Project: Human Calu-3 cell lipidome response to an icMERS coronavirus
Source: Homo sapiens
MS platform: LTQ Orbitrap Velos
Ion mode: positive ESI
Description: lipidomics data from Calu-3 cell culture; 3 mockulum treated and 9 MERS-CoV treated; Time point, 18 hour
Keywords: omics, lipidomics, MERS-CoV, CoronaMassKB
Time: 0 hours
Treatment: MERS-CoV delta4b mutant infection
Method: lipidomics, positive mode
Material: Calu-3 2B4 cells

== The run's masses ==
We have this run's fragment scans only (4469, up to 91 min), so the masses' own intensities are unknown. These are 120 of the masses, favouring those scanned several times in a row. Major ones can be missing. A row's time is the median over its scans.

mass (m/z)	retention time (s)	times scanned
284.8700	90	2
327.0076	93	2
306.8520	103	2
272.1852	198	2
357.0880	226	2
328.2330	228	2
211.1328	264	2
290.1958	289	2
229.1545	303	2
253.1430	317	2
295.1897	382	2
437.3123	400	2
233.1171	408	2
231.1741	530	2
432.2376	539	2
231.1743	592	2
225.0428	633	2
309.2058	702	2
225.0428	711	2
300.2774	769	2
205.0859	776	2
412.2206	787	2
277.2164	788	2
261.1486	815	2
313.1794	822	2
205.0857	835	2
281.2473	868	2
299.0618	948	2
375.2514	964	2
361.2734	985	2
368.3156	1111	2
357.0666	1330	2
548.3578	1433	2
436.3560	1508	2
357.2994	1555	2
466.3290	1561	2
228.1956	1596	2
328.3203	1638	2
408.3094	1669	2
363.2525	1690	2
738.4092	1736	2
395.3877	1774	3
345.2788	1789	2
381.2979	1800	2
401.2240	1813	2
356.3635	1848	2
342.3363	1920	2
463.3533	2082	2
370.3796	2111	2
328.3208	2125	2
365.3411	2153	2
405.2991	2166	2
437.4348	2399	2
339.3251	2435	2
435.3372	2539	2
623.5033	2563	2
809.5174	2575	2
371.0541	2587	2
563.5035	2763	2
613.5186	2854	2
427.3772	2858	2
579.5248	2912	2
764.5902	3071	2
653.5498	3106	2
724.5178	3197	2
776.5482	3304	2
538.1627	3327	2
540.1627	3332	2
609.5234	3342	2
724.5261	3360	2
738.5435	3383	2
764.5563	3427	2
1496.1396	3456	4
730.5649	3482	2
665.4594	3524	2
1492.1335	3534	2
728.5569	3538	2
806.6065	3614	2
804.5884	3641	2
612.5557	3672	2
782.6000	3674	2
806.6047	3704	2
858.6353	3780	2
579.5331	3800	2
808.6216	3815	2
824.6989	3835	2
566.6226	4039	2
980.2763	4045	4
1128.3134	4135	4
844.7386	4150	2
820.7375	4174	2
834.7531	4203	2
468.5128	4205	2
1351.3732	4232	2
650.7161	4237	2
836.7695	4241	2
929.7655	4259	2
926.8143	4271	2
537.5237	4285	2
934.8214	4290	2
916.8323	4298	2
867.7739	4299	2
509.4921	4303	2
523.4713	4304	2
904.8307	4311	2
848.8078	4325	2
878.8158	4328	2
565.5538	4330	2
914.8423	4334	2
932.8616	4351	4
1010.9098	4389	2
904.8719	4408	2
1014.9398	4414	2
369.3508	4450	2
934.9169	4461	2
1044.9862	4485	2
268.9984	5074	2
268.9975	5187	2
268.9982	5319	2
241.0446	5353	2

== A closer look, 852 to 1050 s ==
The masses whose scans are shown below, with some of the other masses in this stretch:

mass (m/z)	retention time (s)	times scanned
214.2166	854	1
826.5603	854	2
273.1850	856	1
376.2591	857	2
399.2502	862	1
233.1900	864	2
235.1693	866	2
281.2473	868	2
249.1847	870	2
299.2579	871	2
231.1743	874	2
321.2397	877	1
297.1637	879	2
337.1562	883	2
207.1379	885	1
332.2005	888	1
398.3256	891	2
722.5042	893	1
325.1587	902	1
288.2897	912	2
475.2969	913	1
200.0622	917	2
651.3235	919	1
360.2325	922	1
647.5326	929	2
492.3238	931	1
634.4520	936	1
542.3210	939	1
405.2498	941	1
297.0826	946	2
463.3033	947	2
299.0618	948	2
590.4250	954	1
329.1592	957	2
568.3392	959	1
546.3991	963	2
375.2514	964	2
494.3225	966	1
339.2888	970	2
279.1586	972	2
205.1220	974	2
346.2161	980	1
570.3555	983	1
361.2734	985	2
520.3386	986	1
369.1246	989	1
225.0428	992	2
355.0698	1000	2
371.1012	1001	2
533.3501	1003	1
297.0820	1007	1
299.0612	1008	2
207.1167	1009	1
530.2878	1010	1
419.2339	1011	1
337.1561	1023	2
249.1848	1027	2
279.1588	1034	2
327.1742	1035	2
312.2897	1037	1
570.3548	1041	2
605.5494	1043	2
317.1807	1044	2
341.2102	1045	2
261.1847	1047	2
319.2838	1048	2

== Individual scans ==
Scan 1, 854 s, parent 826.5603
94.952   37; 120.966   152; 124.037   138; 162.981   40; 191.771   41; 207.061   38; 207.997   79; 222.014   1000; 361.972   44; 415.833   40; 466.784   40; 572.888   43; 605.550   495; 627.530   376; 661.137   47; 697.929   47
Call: Best ion formula, uncertain: C43H82NNaO10P+. Estimated probability 0.66.
Assigned peaks:
  124.037 C4H7NNaO2+
  207.997 C3H8NNaO6P+
  222.014 C4H10NNaO6P+
  627.530 C39H72NaO4+
Candidates for C43H82NO10P [M+Na]+, with the chance of each:
  CCCCCCCCC=CCCCCCCCC(=O)OC(COC(=O)CCCCCCCCCCCCCCCCC)COP(=O)(O)OCCNCC(=O)O 0.07
  PT(18:0/18:1(9Z)), CCCCCCCCC=CCCCCCCCC(=O)OC(COC(=O)CCCCCCCCCCCCCCCCC)COP(=O)(O)OC(C)C(N)C(=O)O 0.06
  not listed 0.87

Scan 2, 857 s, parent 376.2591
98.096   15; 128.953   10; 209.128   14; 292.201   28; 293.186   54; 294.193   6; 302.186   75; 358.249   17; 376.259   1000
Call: Tentatively CC(C)(C)C(=O)Nc1cc(NC(=O)C(C)(C)C)cc(NC(=O)C(C)(C)C)c1 or a related isomer (C21H33N3O3, [M+H]+). Estimated probability 0.52.
Assigned peaks:
  98.096 C6H12N+
  209.128 C11H17N2O2+
  292.201 C16H26N3O2+ (loss of C5H8O)
  293.186 C16H25N2O3+ (loss of C5H9N)
  302.186 C17H24N3O2+ (loss of C4H10O)
  358.249 C21H32N3O2+ (loss of H2O)
  376.259 C21H34N3O3+ precursor
Candidates for C21H33N3O3 [M+H]+, with the chance of each:
  CC(C)(C)C(=O)Nc1cc(NC(=O)C(C)(C)C)cc(NC(=O)C(C)(C)C)c1 0.44
  not listed 0.56

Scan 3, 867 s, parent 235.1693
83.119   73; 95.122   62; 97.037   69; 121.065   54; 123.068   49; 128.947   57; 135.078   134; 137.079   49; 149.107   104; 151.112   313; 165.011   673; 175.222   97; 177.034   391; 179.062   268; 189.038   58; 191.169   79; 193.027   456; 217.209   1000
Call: Best ion formula, uncertain: C15H23O2+. This scan alone may not settle the call. Some main peaks are unassigned, so the spectrum may be mixed.

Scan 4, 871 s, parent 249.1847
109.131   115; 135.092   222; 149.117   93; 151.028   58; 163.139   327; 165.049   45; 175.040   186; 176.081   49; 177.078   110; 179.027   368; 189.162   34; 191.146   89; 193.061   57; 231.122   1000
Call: Composition C16H25O2+; not identified further. This scan alone may not settle the call. Some main peaks are unassigned, so the spectrum may be mixed.

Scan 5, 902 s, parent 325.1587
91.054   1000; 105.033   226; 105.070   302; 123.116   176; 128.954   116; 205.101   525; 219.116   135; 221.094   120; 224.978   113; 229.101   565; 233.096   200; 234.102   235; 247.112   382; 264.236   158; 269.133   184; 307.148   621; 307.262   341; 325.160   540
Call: Best ion formula, uncertain: C24H21O+. Estimated probability 0.78.
Assigned peaks:
  91.054 C7H7+
  105.033 C7H5O+
  105.070 C8H9+
  205.101 C16H13+
  219.116 C17H15+
  229.101 C18H13+ (loss of C6H8O)
  233.096 C17H13O+ (loss of C7H8)
  247.112 C18H15O+ (loss of C6H6)
  269.133 C21H17+ (loss of C3H4O)
  307.148 C24H19+ (loss of H2O)
  325.160 C24H21O+ precursor

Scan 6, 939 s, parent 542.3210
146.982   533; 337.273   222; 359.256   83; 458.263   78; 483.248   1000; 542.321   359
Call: C26H50NNaO7P+; most likely C26H50NO7P as [M+Na]+. No structure assigned. Estimated probability 0.96. Likely class: Glycerophospholipids.
Assigned peaks:
  146.982 C2H5NaO4P+
  337.273 C21H37O3+
  359.256 C21H36NaO3+
  458.263 C21H42NNaO6P+ (loss of C5H8O)
  483.248 C23H41NaO7P+ (loss of C3H9N)
  542.321 C26H50NNaO7P+ precursor

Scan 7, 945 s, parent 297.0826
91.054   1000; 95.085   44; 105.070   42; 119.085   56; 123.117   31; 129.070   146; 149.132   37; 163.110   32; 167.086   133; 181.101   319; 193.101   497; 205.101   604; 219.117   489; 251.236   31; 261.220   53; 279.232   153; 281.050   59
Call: By mass alone: 129.070 C10H9+, 119.085 C9H11+, 91.054 C7H7+. Commonly read as 91.054 (benzyl or tropylium), though other structures fit. No formula scored well. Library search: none.

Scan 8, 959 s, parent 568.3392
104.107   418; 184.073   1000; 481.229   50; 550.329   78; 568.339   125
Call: lysophosphatidylcholine; LPC 22:6; C30H50NO7P; [M+H]+.
Assigned peaks:
  104.107 C5H14NO+
  184.073 C5H15NO4P+
  550.329 C30H49NO6P+ (loss of H2O)
  568.339 C30H51NO7P+ precursor

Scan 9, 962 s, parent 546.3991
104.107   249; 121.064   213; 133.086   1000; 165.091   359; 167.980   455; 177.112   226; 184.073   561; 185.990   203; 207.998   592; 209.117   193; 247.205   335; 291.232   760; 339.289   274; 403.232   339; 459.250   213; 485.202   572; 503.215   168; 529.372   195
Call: Losses from the precursor: NH3 to 529.372. By mass alone: 133.086 C6H13O3+, 104.107 C5H14NO+. Commonly read as 133.086 (polyethylene glycol unit), 104.107 (choline), though other structures fit. No formula scored well. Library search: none.

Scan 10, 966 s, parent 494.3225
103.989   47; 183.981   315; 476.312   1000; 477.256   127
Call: Best ion formula, uncertain: C24H49NO7P+. Estimated probability 0.55.
Assigned peaks:
  476.312 C24H47NO6P+ (loss of H2O)

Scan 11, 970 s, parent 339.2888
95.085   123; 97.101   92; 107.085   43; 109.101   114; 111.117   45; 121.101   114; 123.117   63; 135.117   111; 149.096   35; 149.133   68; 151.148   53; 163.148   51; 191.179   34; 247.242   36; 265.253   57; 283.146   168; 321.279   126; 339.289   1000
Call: Composition C21H39O3+; not identified further. Estimated probability 1.00.
Assigned peaks:
  95.085 C7H11+
  97.101 C7H13+
  107.085 C8H11+
  109.101 C8H13+
  111.117 C8H15+
  121.101 C9H13+
  123.117 C9H15+
  135.117 C10H15+
  149.096 C10H13O+
  149.133 C11H17+
  151.148 C11H19+
  163.148 C12H19+
  191.179 C14H23+
  247.242 C18H31+ (loss of C3H8O3)
  265.253 C18H33O+ (loss of C3H6O2)
  321.279 C21H37O2+ (loss of H2O)
  339.289 C21H39O3+ precursor

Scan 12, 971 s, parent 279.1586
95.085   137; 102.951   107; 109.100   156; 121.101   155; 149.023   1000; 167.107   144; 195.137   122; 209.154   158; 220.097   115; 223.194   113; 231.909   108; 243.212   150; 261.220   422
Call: C16H23O4+; most likely C16H22O4 as [M+H]+. No structure assigned. Estimated probability 0.82. Likely class: Benzene and substituted derivatives.
Assigned peaks:
  95.085 C7H11+
  109.100 C8H13+
  121.101 C9H13+
  149.023 C8H5O3+
  167.107 C10H15O2+
  195.137 C12H19O2+ (loss of C4H4O2)
  209.154 C13H21O2+ (loss of C3H2O2)
Candidates for C16H22O4 [M+H]+, with the chance of each:
  Dibutyl phthalate, CCCCOC(=O)c1ccccc1C(=O)OCCCC 0.11
  Octyl hydrogen phthalate, CCCCCCCCOC(=O)c1ccccc1C(=O)O 0.04
  Diisobutyl phthalate, CC(C)COC(=O)c1ccccc1C(=O)OCC(C)C 0.04
  not listed 0.81

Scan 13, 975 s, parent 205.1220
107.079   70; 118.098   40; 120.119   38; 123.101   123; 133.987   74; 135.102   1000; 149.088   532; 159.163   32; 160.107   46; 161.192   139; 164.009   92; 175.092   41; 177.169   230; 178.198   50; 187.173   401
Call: Composition C13H17O2+; not identified further. This scan alone may not settle the call. Some main peaks are unassigned, so the spectrum may be mixed.

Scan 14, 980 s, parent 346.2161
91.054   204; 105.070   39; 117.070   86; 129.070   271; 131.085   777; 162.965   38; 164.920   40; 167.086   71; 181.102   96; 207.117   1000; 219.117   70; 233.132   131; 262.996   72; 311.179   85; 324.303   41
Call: Best ion formula, uncertain: C24H28NO+. Estimated probability 0.82.
Assigned peaks:
  91.054 C7H7+
  117.070 C9H9+
  129.070 C10H9+
  131.085 C10H11+
  167.086 C13H11+
  181.102 C14H13+
  207.117 C16H15+
  219.117 C17H15+
  233.132 C18H17+
  311.179 C24H23+ (loss of H2O + NH3)

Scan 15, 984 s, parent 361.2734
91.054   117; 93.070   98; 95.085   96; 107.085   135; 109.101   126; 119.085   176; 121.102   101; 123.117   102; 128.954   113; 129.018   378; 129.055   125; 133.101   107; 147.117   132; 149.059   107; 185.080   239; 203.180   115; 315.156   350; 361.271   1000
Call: By mass alone: 147.117 C11H15+, 133.101 C10H13+, 129.055 C6H9O3+, 129.018 C5H5O4+, 123.117 C9H15+, 121.102 C9H13+, 119.085 C9H11+, 109.101 C8H13+, 107.085 C8H11+, 95.085 C7H11+, 93.070 C7H9+, 91.054 C7H7+. Commonly read as 91.054 (benzyl or tropylium), though other structures fit. No formula scored well. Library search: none.

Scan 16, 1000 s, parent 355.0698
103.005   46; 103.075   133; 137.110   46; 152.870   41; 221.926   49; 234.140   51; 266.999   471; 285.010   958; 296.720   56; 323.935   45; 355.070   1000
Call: Likely siloxane background ion. Estimated probability 0.95.

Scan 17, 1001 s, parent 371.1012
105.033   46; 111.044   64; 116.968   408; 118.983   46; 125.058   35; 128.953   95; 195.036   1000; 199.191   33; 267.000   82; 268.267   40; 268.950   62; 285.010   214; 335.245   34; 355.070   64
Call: Likely siloxane background ion. This scan alone may not settle the call. Estimated probability 0.93.

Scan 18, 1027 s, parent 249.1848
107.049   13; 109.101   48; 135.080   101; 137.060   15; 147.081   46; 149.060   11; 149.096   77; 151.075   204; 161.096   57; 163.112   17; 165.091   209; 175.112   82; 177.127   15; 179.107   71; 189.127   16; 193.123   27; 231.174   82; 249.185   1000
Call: C16H25O2+; most likely C16H24O2 as [M+H]+. No structure assigned. Estimated probability 0.95.
Assigned peaks:
  107.049 C7H7O+
  109.101 C8H13+
  135.080 C9H11O+
  137.060 C8H9O2+
  147.081 C10H11O+
  149.060 C9H9O2+
  149.096 C10H13O+
  151.075 C9H11O2+ (loss of C7H14)
  161.096 C11H13O+ (loss of C5H12O)
  163.112 C11H15O+ (loss of C5H10O)
  165.091 C10H13O2+ (loss of C6H12)
  175.112 C12H15O+ (loss of C4H10O)
  177.127 C12H17O+ (loss of C4H8O)
  179.107 C11H15O2+ (loss of C5H10)
  189.127 C13H17O+ (loss of C3H8O)
  193.123 C12H17O2+ (loss of C4H8)
  231.174 C16H23O+ (loss of H2O)
  249.185 C16H25O2+ precursor

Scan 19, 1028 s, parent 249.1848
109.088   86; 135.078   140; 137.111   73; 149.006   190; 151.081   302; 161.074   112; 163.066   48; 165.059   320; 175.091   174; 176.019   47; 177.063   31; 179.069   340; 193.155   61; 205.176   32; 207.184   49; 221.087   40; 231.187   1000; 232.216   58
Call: Composition C16H25O2+; not identified further. This scan alone may not settle the call. Some main peaks are unassigned, so the spectrum may be mixed.

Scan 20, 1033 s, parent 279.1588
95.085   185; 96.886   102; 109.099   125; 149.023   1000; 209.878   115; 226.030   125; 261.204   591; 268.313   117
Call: C16H23O4+; most likely C16H22O4 as [M+H]+. No structure assigned. Estimated probability 0.95. Likely class: Benzene and substituted derivatives.
Assigned peaks:
  95.085 C7H11+
  149.023 C8H5O3+

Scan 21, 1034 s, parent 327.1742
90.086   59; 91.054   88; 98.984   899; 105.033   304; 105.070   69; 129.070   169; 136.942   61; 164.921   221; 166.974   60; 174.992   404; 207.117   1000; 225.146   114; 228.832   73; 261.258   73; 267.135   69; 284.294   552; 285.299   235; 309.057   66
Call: Best ion formula, uncertain: C24H23O+.

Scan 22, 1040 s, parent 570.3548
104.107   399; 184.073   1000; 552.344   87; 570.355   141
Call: Level 3: LPC 22:5 | C30H52NO7P | [M+H]+.
Assigned peaks:
  104.107 C5H14NO+
  184.073 C5H15NO4P+
  552.344 C30H51NO6P+ (loss of H2O)
  570.355 C30H53NO7P+ precursor

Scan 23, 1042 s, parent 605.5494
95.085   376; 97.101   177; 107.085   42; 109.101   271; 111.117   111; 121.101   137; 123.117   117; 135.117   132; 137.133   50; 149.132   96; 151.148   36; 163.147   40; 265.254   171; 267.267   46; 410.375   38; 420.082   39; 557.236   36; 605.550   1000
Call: C39H73O4+; most likely C39H74O5 as [M+H-H2O]+. No structure assigned. Estimated probability 0.91. Likely class: Glycerolipids.
Assigned peaks:
  95.085 C7H11+
  97.101 C7H13+
  107.085 C8H11+
  109.101 C8H13+
  111.117 C8H15+
  121.101 C9H13+
  123.117 C9H15+
  135.117 C10H15+
  137.133 C10H17+
  149.132 C11H17+
  151.148 C11H19+
  163.147 C12H19+
  605.550 C39H73O4+ precursor

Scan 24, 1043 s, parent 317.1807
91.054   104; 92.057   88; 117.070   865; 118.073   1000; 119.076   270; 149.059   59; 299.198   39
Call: By mass alone: 117.070 C9H9+, 91.054 C7H7+. No formula scored well. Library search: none.

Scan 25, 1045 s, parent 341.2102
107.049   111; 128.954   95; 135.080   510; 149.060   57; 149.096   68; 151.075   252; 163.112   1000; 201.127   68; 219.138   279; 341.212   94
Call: Composition C22H29O3+; not identified further. Estimated probability 1.00.
Assigned peaks:
  107.049 C7H7O+
  135.080 C9H11O+
  149.060 C9H9O2+
  149.096 C10H13O+
  151.075 C9H11O2+
  163.112 C11H15O+
  201.127 C14H17O+
  219.138 C14H19O2+
  341.212 C22H29O3+ precursor

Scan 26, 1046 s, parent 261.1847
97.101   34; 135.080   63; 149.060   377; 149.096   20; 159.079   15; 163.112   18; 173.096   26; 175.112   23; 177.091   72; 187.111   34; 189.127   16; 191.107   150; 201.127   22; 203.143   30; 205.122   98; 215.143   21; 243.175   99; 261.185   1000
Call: C17H25O2+; most likely C17H24O2 as [M+H]+. No structure assigned. Estimated probability 0.83.
Assigned peaks:
  97.101 C7H13+
  135.080 C9H11O+
  149.060 C9H9O2+
  149.096 C10H13O+
  163.112 C11H15O+ (loss of C6H10O)
  173.096 C12H13O+ (loss of C5H12O)
  175.112 C12H15O+ (loss of C5H10O)
  177.091 C11H13O2+ (loss of C6H12)
  187.111 C13H15O+ (loss of C4H10O)
  189.127 C13H17O+ (loss of C4H8O)
  191.107 C12H15O2+ (loss of C5H10)
  201.127 C14H17O+ (loss of C3H8O)
  203.143 C14H19O+ (loss of C3H6O)
  205.122 C13H17O2+ (loss of C4H8)
  215.143 C15H19O+ (loss of C2H6O)
  243.175 C17H23O+ (loss of H2O)
  261.185 C17H25O2+ precursor

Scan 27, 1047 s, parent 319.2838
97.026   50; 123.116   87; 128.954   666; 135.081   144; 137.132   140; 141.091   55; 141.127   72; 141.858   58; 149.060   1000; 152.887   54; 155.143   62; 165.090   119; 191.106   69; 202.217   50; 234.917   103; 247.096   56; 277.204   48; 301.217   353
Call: No formula scored well. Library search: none.

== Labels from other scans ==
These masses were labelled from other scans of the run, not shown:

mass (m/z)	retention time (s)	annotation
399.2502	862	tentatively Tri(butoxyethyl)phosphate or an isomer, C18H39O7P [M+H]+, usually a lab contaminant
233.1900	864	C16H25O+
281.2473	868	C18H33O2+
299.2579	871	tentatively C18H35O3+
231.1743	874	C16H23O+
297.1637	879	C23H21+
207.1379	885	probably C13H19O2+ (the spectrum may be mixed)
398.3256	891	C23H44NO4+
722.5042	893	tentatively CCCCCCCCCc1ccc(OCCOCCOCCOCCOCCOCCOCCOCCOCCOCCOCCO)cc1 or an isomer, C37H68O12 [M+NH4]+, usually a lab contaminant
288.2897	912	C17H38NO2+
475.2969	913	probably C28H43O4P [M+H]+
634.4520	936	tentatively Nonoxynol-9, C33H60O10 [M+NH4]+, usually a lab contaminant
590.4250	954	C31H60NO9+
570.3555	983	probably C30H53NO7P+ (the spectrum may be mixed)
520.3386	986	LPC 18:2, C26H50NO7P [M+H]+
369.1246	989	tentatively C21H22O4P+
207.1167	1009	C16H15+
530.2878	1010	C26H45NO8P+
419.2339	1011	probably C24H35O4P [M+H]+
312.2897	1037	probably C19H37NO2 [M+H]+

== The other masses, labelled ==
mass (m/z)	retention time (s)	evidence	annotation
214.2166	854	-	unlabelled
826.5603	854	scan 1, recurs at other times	tentatively C43H82NNaO10P+ (perhaps background, or a peak's tail)
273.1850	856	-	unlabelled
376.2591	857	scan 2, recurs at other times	tentatively CC(C)(C)C(=O)Nc1cc(NC(=O)C(C)(C)C)cc(NC(=O)C(C)(C)C)c1 or an isomer, C21H33N3O3 [M+H]+, usually a lab contaminant (perhaps background, or a peak's tail)
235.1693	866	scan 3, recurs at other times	tentatively C15H23O2+ (the spectrum may be mixed) (perhaps background, or a peak's tail)
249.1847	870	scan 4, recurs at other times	probably C16H25O2+ (the spectrum may be mixed) (perhaps background, or a peak's tail)
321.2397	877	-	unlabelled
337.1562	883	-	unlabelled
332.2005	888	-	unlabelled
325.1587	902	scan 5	tentatively C24H21O+
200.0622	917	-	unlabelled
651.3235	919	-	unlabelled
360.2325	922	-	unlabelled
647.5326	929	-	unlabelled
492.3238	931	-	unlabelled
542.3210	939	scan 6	probably C26H50NO7P [M+Na]+
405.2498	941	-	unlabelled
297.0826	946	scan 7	unlabelled
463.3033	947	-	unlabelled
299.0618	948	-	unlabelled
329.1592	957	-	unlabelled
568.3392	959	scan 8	LPC 22:6, C30H50NO7P [M+H]+
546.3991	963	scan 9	unlabelled
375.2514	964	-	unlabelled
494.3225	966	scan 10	tentatively C24H49NO7P+
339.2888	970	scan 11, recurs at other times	C21H39O3+ (perhaps background, or a peak's tail)
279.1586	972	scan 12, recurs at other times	probably C16H22O4 [M+H]+ (perhaps background, or a peak's tail)
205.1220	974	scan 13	probably C13H17O2+ (the spectrum may be mixed)
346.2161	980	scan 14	tentatively C24H28NO+
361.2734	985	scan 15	unlabelled
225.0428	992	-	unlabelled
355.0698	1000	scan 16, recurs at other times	probably a siloxane background ion (perhaps background, or a peak's tail)
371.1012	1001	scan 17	probably a siloxane background ion
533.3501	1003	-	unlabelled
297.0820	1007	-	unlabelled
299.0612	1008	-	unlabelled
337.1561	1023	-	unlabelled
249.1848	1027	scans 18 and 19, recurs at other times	probably C16H24O2 [M+H]+ (perhaps background, or a peak's tail)
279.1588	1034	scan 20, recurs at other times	probably C16H22O4 [M+H]+ (perhaps background, or a peak's tail)
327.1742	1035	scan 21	tentatively C24H23O+
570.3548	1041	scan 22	LPC 22:5, C30H52NO7P [M+H]+
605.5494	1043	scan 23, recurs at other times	probably C39H74O5 [M+H-H2O]+ (perhaps background, or a peak's tail)
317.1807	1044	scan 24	unlabelled
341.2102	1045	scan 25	C22H29O3+
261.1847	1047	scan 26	probably C17H24O2 [M+H]+
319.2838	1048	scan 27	unlabelled